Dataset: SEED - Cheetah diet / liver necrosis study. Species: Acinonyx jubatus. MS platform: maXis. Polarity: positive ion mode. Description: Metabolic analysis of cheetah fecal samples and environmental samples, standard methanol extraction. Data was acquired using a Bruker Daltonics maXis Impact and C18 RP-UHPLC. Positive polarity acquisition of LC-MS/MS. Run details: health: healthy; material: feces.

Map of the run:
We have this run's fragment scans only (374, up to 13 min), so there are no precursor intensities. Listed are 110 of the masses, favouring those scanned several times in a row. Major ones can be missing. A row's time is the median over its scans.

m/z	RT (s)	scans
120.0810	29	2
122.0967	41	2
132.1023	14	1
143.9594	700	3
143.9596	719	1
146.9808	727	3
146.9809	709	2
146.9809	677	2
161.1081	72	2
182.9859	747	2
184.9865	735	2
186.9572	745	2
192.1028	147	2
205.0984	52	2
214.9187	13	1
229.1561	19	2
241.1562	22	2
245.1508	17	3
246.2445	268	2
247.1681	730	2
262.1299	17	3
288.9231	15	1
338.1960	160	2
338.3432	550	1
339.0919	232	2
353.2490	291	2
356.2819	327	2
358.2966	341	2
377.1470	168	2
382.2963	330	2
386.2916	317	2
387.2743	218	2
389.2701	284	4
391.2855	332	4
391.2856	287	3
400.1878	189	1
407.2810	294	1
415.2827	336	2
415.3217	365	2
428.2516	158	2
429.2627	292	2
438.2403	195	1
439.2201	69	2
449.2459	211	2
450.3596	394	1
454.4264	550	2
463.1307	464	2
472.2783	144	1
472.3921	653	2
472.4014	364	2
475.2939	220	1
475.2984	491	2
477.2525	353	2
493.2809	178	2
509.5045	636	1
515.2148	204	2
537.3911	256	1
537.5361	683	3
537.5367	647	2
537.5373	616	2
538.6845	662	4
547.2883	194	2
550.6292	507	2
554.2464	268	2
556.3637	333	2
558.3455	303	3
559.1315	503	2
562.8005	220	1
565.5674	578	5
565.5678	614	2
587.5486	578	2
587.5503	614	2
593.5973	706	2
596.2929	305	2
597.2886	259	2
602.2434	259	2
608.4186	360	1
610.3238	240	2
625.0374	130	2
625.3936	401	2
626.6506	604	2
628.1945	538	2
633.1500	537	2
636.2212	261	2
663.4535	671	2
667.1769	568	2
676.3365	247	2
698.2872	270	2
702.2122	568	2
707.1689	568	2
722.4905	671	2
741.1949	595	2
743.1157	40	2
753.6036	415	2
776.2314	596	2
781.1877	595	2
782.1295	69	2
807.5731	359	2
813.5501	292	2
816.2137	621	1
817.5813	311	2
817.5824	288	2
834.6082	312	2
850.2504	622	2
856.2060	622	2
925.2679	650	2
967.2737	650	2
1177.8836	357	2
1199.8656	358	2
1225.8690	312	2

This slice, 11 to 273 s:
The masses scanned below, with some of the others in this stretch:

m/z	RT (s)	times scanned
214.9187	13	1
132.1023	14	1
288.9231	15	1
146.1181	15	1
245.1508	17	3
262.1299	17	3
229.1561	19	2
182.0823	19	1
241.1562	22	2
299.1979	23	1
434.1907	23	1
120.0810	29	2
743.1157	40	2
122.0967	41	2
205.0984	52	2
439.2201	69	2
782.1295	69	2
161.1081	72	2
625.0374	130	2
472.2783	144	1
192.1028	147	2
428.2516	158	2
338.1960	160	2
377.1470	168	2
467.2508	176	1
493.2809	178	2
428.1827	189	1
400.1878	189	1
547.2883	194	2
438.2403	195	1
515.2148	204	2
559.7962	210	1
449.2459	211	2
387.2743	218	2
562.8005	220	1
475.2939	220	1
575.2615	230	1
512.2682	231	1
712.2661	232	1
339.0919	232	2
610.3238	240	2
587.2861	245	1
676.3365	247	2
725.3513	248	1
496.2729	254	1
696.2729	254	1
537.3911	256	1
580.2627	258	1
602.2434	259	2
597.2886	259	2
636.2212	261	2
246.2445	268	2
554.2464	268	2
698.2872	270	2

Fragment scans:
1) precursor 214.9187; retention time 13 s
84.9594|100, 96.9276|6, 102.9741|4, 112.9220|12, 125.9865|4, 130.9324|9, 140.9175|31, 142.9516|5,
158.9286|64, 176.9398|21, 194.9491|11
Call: Reads as inorganic or metal-containing ion. Estimated probability 0.80.

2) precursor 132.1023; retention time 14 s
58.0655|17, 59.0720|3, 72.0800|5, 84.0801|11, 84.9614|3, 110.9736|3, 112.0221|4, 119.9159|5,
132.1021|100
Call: Best ion formula, uncertain: C6H14NO2+. Estimated probability 0.70.
Peak formulas, by exact mass: m/z 132.1021 C6H14NO2+ (precursor) | m/z 84.0801 C5H10N+ (loss of CH4O2) | m/z 72.0800 C4H10N+ (loss of C2H4O2) | m/z 58.0655 C3H8N+ (loss of C3H6O2)
Ranked candidates: (2-methoxy-2-oxoethyl)-trimethylazanium, COC(=O)C[N+](C)(C)C as [M]+: 8% | (3-hydroxy-2-oxopropyl)-trimethylazanium, C[N+](C)(C)CC(=O)CO as [M]+: 4% | Alanine betaine, CC(C(=O)[O-])[N+](C)(C)C as [M+H]+: 3% | other: 85%

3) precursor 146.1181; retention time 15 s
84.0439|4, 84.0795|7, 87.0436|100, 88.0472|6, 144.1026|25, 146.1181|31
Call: Tentatively Acetylcholine, CC(=O)OCC[N+](C)(C)C (C7H16NO2, [M]+). Estimated probability 0.57.
Peak formulas, by exact mass: m/z 146.1181 C7H16NO2+ (precursor) | m/z 87.0436 C4H7O2+ (loss of C3H9N) | m/z 84.0439 C4H6NO+
Ranked candidates for C7H16NO2 [M]+: Acetylcholine, CC(=O)OCC[N+](C)(C)C: 57% | Deoxycarnitine, C[N+](C)(C)CCCC(=O)O: 9% | other: 34%

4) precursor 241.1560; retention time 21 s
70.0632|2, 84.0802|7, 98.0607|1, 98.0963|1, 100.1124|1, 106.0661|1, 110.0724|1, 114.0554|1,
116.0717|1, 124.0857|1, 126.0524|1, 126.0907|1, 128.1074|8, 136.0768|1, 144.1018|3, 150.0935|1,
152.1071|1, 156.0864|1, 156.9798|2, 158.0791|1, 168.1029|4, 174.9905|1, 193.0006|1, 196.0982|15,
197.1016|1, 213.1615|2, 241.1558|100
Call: Ion formula C12H21N2O3+; adduct and structure open. Estimated probability 0.95.
Peak formulas, by exact mass: m/z 241.1558 C12H21N2O3+ (precursor) | m/z 213.1615 C11H21N2O2+ (loss of CO) | m/z 196.0982 C10H14NO3+ (loss of C2H7N) | m/z 168.1029 C9H14NO2+ (loss of C3H7NO) | m/z 152.1071 C9H14NO+ (loss of C3H7NO2) | m/z 144.1018 C7H14NO2+ (loss of C5H7NO) | m/z 136.0768 C8H10NO+ | m/z 128.1074 C7H14NO+ | m/z 126.0907 C7H12NO+ | m/z 114.0554 C5H8NO2+ | m/z 100.1124 C6H14N+ | m/z 98.0963 C6H12N+ | m/z 84.0802 C5H10N+

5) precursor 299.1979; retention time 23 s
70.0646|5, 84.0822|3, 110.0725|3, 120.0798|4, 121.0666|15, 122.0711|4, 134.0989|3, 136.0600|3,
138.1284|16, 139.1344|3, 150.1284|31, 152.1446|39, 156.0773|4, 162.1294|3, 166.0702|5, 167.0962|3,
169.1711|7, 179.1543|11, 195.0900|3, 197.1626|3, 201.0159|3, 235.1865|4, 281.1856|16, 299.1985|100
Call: C15H27N2O4+; most likely C15H26N2O4 as [M+H]+. No structure assigned. Estimated probability 0.94.
Peak formulas, by exact mass: m/z 299.1985 C15H27N2O4+ (precursor) | m/z 281.1856 C15H25N2O3+ (loss of H2O) | m/z 179.1543 C11H19N2+ | m/z 169.1711 C10H21N2+ | m/z 162.1294 C11H16N+ | m/z 152.1446 C10H18N+ | m/z 150.1284 C10H16N+ | m/z 138.1284 C9H16N+ | m/z 136.0600 C4H10NO4+ | m/z 84.0822 C5H10N+ | m/z 70.0646 C4H8N+
Ranked candidates for C15H26N2O4 [M+H]+: O=C(O)CCC(O)C(=O)NCC1CCCN2CCCCC12 (in silico): 16% | O=C(CC(O)CO)C(=O)NCC1CCCN2CCCCC12 (in silico): 3% | other: 81%

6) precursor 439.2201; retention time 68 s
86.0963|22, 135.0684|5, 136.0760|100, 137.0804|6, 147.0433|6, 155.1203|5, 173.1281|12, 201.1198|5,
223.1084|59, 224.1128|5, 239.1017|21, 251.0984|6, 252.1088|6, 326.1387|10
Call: C20H31N4O7+; most likely C20H30N4O7 as [M+H]+. No structure assigned. Estimated probability 0.98. Likely class: Polypeptides.
Peak formulas, by exact mass: m/z 326.1387 C19H20NO4+ | m/z 252.1088 C9H18NO7+ | m/z 251.0984 C7H15N4O6+ | m/z 223.1084 C11H15N2O3+ | m/z 173.1281 C8H17N2O2+ | m/z 136.0760 C8H10NO+ | m/z 86.0963 C5H12N+
Ranked candidates for C20H30N4O7 [M+H]+: CC(C)CC(N)C(=O)NC(CO)C(=O)NC(Cc1ccc(O)cc1)C(=O)NCC(=O)O (in silico): 11% | CCC(C)C(N)C(=O)NC(CO)C(=O)NC(Cc1ccc(O)cc1)C(=O)NCC(=O)O (in silico): 6% | other: 83%

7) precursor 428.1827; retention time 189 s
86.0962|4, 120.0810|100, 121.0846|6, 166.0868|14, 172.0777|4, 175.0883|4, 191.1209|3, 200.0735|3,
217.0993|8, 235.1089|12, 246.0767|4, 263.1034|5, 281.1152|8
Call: Tentatively Phe-Asp-Phe, NC(Cc1ccccc1)C(=O)NC(CC(=O)O)C(=O)NC(Cc1ccccc1)C(=O)O or a related isomer (C22H25N3O6, [M+H]+). Estimated probability 0.65.
Peak formulas, by exact mass: m/z 281.1152 C13H17N2O5+ | m/z 263.1034 C13H15N2O4+ | m/z 246.0767 C13H12NO4+ | m/z 235.1089 C12H15N2O3+ | m/z 217.0993 C12H13N2O2+ | m/z 175.0883 C10H11N2O+ | m/z 166.0868 C9H12NO2+ | m/z 120.0810 C8H10N+ | m/z 86.0962 C5H12N+

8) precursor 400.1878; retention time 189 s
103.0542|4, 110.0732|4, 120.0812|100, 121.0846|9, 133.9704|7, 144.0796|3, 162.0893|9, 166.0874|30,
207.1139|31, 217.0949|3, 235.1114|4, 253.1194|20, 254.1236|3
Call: [M+H]+ of C21H25N3O5; probably Phe-Ser-Phe, NC(Cc1ccccc1)C(=O)NC(CO)C(=O)NC(Cc1ccccc1)C(=O)O or a near isomer. Estimated probability 0.76.
Peak formulas, by exact mass: m/z 253.1194 C12H17N2O4+ | m/z 207.1139 C11H15N2O2+ | m/z 166.0874 C9H12NO2+ | m/z 120.0812 C8H10N+ | m/z 103.0542 C8H7+

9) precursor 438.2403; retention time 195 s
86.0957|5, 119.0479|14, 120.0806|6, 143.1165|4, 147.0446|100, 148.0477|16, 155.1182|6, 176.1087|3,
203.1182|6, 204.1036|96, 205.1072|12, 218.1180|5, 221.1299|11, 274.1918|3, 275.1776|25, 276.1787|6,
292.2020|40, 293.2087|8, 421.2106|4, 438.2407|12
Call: Level 3: C25H31N3O4 | [M+H]+ | Dicoumaroyl Spermidine or isomer | O=C(C=Cc1ccc(O)cc1)NCCCCNCCCNC(=O)C=Cc1ccc(O)cc1.
Peak formulas, by exact mass: m/z 438.2407 C25H32N3O4+ (precursor) | m/z 292.2020 C16H26N3O2+ | m/z 275.1776 C16H23N2O2+ | m/z 274.1918 C16H24N3O+ | m/z 221.1299 C12H17N2O2+ | m/z 204.1036 C12H14NO2+ | m/z 203.1182 C12H15N2O+ | m/z 147.0446 C9H7O2+ | m/z 119.0479 C6H5N3+•

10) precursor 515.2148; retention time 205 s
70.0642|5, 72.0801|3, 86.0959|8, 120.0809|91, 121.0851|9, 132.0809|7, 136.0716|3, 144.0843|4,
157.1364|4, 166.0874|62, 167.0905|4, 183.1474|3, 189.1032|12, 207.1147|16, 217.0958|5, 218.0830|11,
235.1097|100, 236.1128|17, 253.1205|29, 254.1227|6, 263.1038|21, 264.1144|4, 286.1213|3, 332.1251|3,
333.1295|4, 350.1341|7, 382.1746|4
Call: C25H31N4O8+; most likely C25H30N4O8 as [M+H]+. No structure assigned. Estimated probability 0.99. Likely class: Polypeptides.
Peak formulas, by exact mass: m/z 350.1341 C16H20N3O6+ | m/z 263.1038 C13H15N2O4+ | m/z 253.1205 C12H17N2O4+ | m/z 235.1097 C12H15N2O3+ | m/z 218.0830 C12H12NO3+ | m/z 207.1147 C11H15N2O2+ | m/z 189.1032 C11H13N2O+ | m/z 166.0874 C9H12NO2+ | m/z 132.0809 C9H10N+ | m/z 120.0809 C8H10N+ | m/z 86.0959 C5H12N+
Ranked candidates for C25H30N4O8 [M+H]+: NC(CC(=O)O)C(=O)NC(Cc1ccccc1)C(=O)NC(CO)C(=O)NC(Cc1ccccc1)C(=O)O (in silico): 17% | NC(Cc1ccccc1)C(=O)NC(CC(=O)O)C(=O)NC(CO)C(=O)NC(Cc1ccccc1)C(=O)O (in silico): 5% | other: 78%

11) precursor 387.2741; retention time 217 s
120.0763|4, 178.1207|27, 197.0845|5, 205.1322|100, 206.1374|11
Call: Best ion formula, uncertain: C20H36N4NaO2+. Estimated probability 0.78.
Peak formulas, by exact mass: m/z 205.1322 C10H18N2NaO+ | m/z 178.1207 C9H17NNaO+ | m/z 120.0763 C3H10N3O2+

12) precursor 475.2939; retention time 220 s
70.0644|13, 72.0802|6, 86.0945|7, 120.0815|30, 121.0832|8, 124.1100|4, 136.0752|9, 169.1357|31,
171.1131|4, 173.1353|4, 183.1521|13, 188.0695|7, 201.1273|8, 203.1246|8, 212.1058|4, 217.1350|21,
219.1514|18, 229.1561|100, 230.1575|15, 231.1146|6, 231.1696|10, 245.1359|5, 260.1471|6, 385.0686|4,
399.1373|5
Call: C25H39N4O5+; most likely C25H38N4O5 as [M+H]+. No structure assigned. Estimated probability 0.91.
Peak formulas, by exact mass: m/z 231.1696 C11H23N2O3+ | m/z 231.1146 C13H15N2O2+ | m/z 229.1561 C11H21N2O3+ | m/z 219.1514 C13H19N2O+ | m/z 217.1350 C13H17N2O+ | m/z 201.1273 C14H17O+ | m/z 171.1131 C8H15N2O2+ | m/z 136.0752 C8H10NO+ | m/z 120.0815 C8H10N+ | m/z 72.0802 C4H10N+ | m/z 70.0644 C4H8N+
Ranked candidates for C25H38N4O5 [M+H]+: CCC(C)C(NC(=O)C1CCCN1C(=O)C(Cc1ccccc1)NC(=O)C(N)C(C)C)C(=O)O (in silico): 12% | CC(C)CC(NC(=O)C1CCCN1C(=O)C(Cc1ccccc1)NC(=O)C(N)C(C)C)C(=O)O (in silico): 5% | other: 83%

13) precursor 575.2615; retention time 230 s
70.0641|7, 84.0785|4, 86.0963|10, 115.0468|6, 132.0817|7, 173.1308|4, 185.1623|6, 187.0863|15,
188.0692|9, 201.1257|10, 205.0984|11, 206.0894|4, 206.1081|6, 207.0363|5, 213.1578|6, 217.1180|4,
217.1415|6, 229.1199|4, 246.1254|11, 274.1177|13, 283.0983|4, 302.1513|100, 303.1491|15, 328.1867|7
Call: C30H35N6O6+; most likely C30H34N6O6 as [M+H]+. No structure assigned. Estimated probability 0.94.
Peak formulas, by exact mass: m/z 328.1867 C15H26N3O5+ | m/z 303.1491 C20H19N2O+ | m/z 302.1513 C16H20N3O3+ | m/z 246.1254 C13H16N3O2+ | m/z 217.1415 C7H17N6O2+ | m/z 217.1180 C9H17N2O4+ | m/z 207.0363 C4H7N4O6+ | m/z 205.0984 C11H13N2O2+ | m/z 187.0863 C11H11N2O+ | m/z 132.0817 C9H10N+ | m/z 86.0963 C5H12N+
Ranked candidates for C30H34N6O6 [M+H]+: NC(CO)C(=O)NC(Cc1c[nH]c2ccccc12)C(=O)N1CCCC1C(=O)NC(Cc1c[nH]c2ccccc12)C(=O)O (in silico): 18% | NC(Cc1c[nH]c2ccccc12)C(=O)NC(CO)C(=O)N1CCCC1C(=O)NC(Cc1c[nH]c2ccccc12)C(=O)O (in silico): 5% | other: 77%

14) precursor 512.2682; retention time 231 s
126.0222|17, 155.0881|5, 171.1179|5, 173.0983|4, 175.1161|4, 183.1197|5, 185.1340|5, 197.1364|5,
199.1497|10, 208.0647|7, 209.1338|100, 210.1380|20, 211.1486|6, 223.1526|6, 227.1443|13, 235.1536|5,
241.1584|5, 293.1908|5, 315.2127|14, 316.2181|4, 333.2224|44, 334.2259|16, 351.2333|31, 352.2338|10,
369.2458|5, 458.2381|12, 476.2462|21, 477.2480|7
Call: C26H42NO7S+; most likely C26H41NO7S as [M+H]+. No structure assigned. Estimated probability 0.77. Likely class: Steroids and steroid derivatives.
Peak formulas, by exact mass: m/z 476.2462 C26H38NO5S+ (loss of 2 H2O) | m/z 458.2381 C26H36NO4S+ (loss of 3 H2O) | m/z 351.2333 C24H31O2+ | m/z 333.2224 C24H29O+ | m/z 315.2127 C24H27+ | m/z 241.1584 C17H21O+ | m/z 227.1443 C16H19O+ | m/z 223.1526 C14H23S+ | m/z 211.1486 C16H19+ | m/z 209.1338 C16H17+ | m/z 208.0647 C7H14NO4S+ | m/z 199.1497 C15H19+ | m/z 197.1364 C12H21S+ | m/z 185.1340 C14H17+ | m/z 183.1197 C11H19S+ | m/z 175.1161 C9H19OS+ | m/z 171.1179 C13H15+ | m/z 126.0222 C2H8NO3S+
Ranked candidates for C26H41NO7S [M+H]+: CC(CCC(=O)NCCS(=O)(=O)O)C1CCC2C3C(O)CC4=CC(=O)CCC4(C)C3CC(O)C12C (in silico): 11% | other: 89%

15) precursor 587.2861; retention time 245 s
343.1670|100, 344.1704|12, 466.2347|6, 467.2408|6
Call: C33H39N4O6+; most likely C33H38N4O6 as [M+H]+. No structure assigned. Estimated probability 0.98.
Peak formulas, by exact mass: m/z 466.2347 C26H32N3O5+ | m/z 343.1670 C19H23N2O4+
Ranked candidates for C33H38N4O6 [M+H]+: C=CC1=C(C)C(Cc2[nH]c(C=C3N=C(CC4NC(=O)C(C)=C4C=C)C(C)=C3CCC(=O)O)c(CCC(=O)O)c2C)NC1=O (in silico): 13% | other: 87%

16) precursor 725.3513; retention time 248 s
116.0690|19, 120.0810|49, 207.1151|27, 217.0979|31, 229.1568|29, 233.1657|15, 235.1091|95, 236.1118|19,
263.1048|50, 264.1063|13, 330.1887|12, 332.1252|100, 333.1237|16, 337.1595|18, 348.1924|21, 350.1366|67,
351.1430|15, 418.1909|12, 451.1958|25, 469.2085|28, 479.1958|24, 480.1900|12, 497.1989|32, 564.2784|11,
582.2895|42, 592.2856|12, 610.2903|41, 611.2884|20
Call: C36H49N6O10+; most likely C36H48N6O10 as [M+H]+. No structure assigned. Estimated probability 0.98.
Peak formulas, by exact mass: m/z 610.2903 C31H40N5O8+ | m/z 592.2856 C29H42N3O10+ | m/z 564.2784 C29H42NO10+ | m/z 497.1989 C20H29N6O9+ | m/z 418.1909 C23H24N5O3+ | m/z 350.1366 C16H20N3O6+ | m/z 348.1924 C18H26N3O4+ | m/z 333.1237 C20H17N2O3+ | m/z 332.1252 C16H18N3O5+ | m/z 235.1091 C12H15N2O3+ | m/z 233.1657 C14H21N2O+ | m/z 229.1568 C11H21N2O3+ | m/z 217.0979 C12H13N2O2+ | m/z 120.0810 C8H10N+

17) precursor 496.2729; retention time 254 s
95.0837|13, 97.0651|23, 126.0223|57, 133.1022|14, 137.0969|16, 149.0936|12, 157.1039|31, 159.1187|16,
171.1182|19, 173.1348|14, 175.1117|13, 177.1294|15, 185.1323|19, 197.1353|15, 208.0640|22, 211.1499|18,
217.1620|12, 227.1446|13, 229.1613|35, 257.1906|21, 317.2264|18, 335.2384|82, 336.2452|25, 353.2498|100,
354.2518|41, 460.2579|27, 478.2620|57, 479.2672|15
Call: C26H42NO6S+; most likely C26H41NO6S as [M+H]+. No structure assigned. Estimated probability 0.85.
Peak formulas, by exact mass: m/z 478.2620 C26H40NO5S+ (loss of H2O) | m/z 336.2452 C24H32O+• | m/z 335.2384 C24H31O+ | m/z 317.2264 C24H29+ | m/z 257.1906 C18H25O+ | m/z 229.1613 C13H25OS+ | m/z 227.1446 C16H19O+ | m/z 217.1620 C12H25OS+ | m/z 211.1499 C16H19+ | m/z 208.0640 C7H14NO4S+ | m/z 197.1353 C12H21S+ | m/z 185.1323 C14H17+ | m/z 175.1117 C12H15O+ | m/z 171.1182 C13H15+ | m/z 137.0969 C9H13O+ | m/z 133.1022 C10H13+ | m/z 126.0223 C2H8NO3S+ | m/z 97.0651 C6H9O+
Ranked candidates for C26H41NO6S [M+H]+: CC(CCC(=O)NCCS(=O)(=O)O)C1CCC2C3C(O)CC4=CC(=O)CCC4(C)C3CCC12C: 17% | CC(CCC(=O)NCCS(=O)(=O)O)C1CCC2C3CCC4CC(=O)CCC4(C)C3=CC(O)C12C (in silico): 4% | other: 79%

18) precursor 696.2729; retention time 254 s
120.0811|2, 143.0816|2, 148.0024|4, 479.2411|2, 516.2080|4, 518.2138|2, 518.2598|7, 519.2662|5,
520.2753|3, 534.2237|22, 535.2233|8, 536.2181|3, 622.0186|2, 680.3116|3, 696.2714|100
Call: Neutral losses: C6H10O5 to 534.2237, C6H12O6 to 516.2080. Fragments with one fitting formula: 143.0816 C6H11N2O2+, 120.0811 C8H10N+. Candidate ion formulas, none certain: C29H46NO18+ 0.47.

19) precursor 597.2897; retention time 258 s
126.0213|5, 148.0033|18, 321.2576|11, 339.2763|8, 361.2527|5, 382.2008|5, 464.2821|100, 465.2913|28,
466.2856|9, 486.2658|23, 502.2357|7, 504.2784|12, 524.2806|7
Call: [M+NH4]+ of C26H45NO9S2; probably taurodeoxycholic acid 3-sulfate, CC(CCC(=O)NCCS(=O)(=O)O)C1CCC2C3CCC4CC(OS(=O)(=O)O)CCC4(C)C3CC(O)C12C or a near isomer. Estimated probability 0.80.
Peak formulas, by exact mass: m/z 504.2784 C25H44O8S+• | m/z 486.2658 C25H42O7S+• | m/z 465.2913 C23H45O7S+ | m/z 361.2527 C18H37N2O3S+
Ranked candidates for C26H45NO9S2 [M+NH4]+: taurodeoxycholic acid 3-sulfate, CC(CCC(=O)NCCS(=O)(=O)O)C1CCC2C3CCC4CC(OS(=O)(=O)O)CCC4(C)C3CC(O)C12C: 46% | Taurochenodeoxycholic acid 3-sulfate, CC(CCC(=O)NCCS(=O)(=O)O)C1CCC2C3C(O)CC4CC(OS(=O)(=O)O)CCC4(C)C3CCC12C: 21% | Taurochenodeoxycholic acid 7-sulfate, CC(CCC(=O)NCCS(=O)(=O)O)C1CCC2C3C(OS(=O)(=O)O)CC4CC(O)CCC4(C)C3CCC12C: 4% | other: 29%

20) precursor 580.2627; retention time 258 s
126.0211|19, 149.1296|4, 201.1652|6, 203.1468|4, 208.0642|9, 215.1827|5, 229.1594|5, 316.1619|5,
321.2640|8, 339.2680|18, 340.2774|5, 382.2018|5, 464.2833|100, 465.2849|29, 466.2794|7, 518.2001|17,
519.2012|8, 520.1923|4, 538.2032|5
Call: Appears at about the same time as scan 19, and together they fit one molecule, C26H45NO9S2, as [M+NH4]+ there and [M+H]+ here. That would make the ion C26H46NO9S2+.
Peak formulas, by exact mass: m/z 518.2001 C24H38O8S2+• | m/z 382.2018 C23H28NO4+ | m/z 339.2680 C24H35O+ | m/z 316.1619 C11H26NO9+ | m/z 229.1594 C16H21O+ | m/z 215.1827 C13H27S+ | m/z 208.0642 C7H14NO4S+ | m/z 203.1468 C11H23OS+ | m/z 201.1652 C15H21+

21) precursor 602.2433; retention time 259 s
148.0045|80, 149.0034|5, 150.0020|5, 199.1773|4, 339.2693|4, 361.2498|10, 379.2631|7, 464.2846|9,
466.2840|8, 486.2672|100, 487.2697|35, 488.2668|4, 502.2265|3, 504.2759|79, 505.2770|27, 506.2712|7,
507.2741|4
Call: Appears at about the same time as scan 19, and the two masses fit one molecule, C26H45NO9S2, as [M+NH4]+ there and [M+Na]+ here. Going by this scan only: [M+Na]+ of C26H45NO9S2; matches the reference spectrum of CC(CCC(=O)NCCS(=O)(=O)O)C1CCC2C3CCC4CC(OS(=O)(=O)O)CCC4(C)C3CC(O)C12C. Could also be CC(CCC(=O)NCCS(=O)(=O)O)C1CCC2C3C(O)CC4CC(OS(=O)(=O)O)CCC4(C)C3CCC12C.
Peak formulas, by exact mass: m/z 506.2712 C25H41NNaO8+ (loss of CH4OS2) | m/z 504.2759 C26H43NNaO5S+ (loss of H2O4S) | m/z 149.0034 C6H6NaOS+

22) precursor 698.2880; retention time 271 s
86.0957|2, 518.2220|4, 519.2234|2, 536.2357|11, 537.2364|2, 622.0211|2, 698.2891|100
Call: Neutral losses: C6H10O5 to 536.2357, C6H12O6 to 518.2220. Fragments with one fitting formula: 86.0957 C5H12N+. Often a marker: 86.0957 (leucine or isoleucine immonium); isomers are possible. Candidate ion formulas, none certain: C29H48NO18+ 0.11.

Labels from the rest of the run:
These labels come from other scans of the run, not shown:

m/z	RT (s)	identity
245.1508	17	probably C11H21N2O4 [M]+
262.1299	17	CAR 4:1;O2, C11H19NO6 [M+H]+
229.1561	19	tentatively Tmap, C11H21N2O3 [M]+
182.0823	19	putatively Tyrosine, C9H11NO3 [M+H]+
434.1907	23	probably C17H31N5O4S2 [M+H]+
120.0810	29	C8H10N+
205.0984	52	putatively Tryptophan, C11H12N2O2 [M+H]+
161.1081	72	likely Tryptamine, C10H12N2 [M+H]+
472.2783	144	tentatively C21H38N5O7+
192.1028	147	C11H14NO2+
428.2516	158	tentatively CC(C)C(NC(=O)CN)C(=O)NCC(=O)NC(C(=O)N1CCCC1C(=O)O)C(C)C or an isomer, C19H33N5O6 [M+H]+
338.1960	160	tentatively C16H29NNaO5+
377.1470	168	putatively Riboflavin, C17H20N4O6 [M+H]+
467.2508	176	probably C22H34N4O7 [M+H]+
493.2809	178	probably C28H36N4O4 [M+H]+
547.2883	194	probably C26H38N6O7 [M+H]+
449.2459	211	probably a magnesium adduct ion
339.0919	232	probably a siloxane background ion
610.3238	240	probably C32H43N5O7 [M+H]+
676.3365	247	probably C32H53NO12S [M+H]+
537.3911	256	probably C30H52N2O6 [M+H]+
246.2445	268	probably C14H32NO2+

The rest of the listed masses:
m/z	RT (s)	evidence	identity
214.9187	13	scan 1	probably an inorganic or metal-containing ion
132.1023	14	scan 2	tentatively C6H14NO2+
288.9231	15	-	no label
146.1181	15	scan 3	tentatively Acetylcholine, C7H16NO2 [M]+
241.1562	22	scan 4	C12H21N2O3+
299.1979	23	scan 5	probably C15H26N2O4 [M+H]+
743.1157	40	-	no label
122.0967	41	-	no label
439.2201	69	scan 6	probably C20H30N4O7 [M+H]+
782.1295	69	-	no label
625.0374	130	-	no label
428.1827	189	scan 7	tentatively Phe-Asp-Phe or an isomer, C22H25N3O6 [M+H]+
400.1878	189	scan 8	likely Phe-Ser-Phe or an isomer, C21H25N3O5 [M+H]+
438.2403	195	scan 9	tentatively Dicoumaroyl Spermidine or an isomer, C25H31N3O4 [M+H]+
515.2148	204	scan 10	probably C25H30N4O8 [M+H]+
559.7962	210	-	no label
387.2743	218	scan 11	tentatively C20H36N4NaO2+
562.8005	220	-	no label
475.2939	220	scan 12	probably C25H38N4O5 [M+H]+
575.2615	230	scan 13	probably C30H34N6O6 [M+H]+
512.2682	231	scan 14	probably C26H41NO7S [M+H]+
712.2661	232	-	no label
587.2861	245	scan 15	probably C33H38N4O6 [M+H]+
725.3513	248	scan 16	probably C36H48N6O10 [M+H]+
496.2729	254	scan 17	probably C26H41NO6S [M+H]+
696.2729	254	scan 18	no label
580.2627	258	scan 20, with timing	probably [M+H]+ of the molecule that gives 597.2886 (likely taurodeoxycholic acid 3-sulfate or an isomer)
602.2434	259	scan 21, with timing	putatively CC(CCC(=O)NCCS(=O)(=O)O)C1CCC2C3CCC4CC(OS(=O)(=O)O)CCC4(C)C3CC(O)C12C or an isomer, C26H45NO9S2 [M+Na]+, though it may just be [M+Na]+ of the molecule that gives 597.2886 (likely taurodeoxycholic acid 3-sulfate or an isomer)
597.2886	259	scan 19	likely taurodeoxycholic acid 3-sulfate or an isomer, C26H45NO9S2 [M+NH4]+
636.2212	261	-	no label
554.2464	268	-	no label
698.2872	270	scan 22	no label

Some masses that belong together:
- At 259 s, 2 masses probably come from one molecule, likely taurodeoxycholic acid 3-sulfate or an isomer (C26H45NO9S2): 597.2886 [M+NH4]+ and 580.2627 [M+H]+.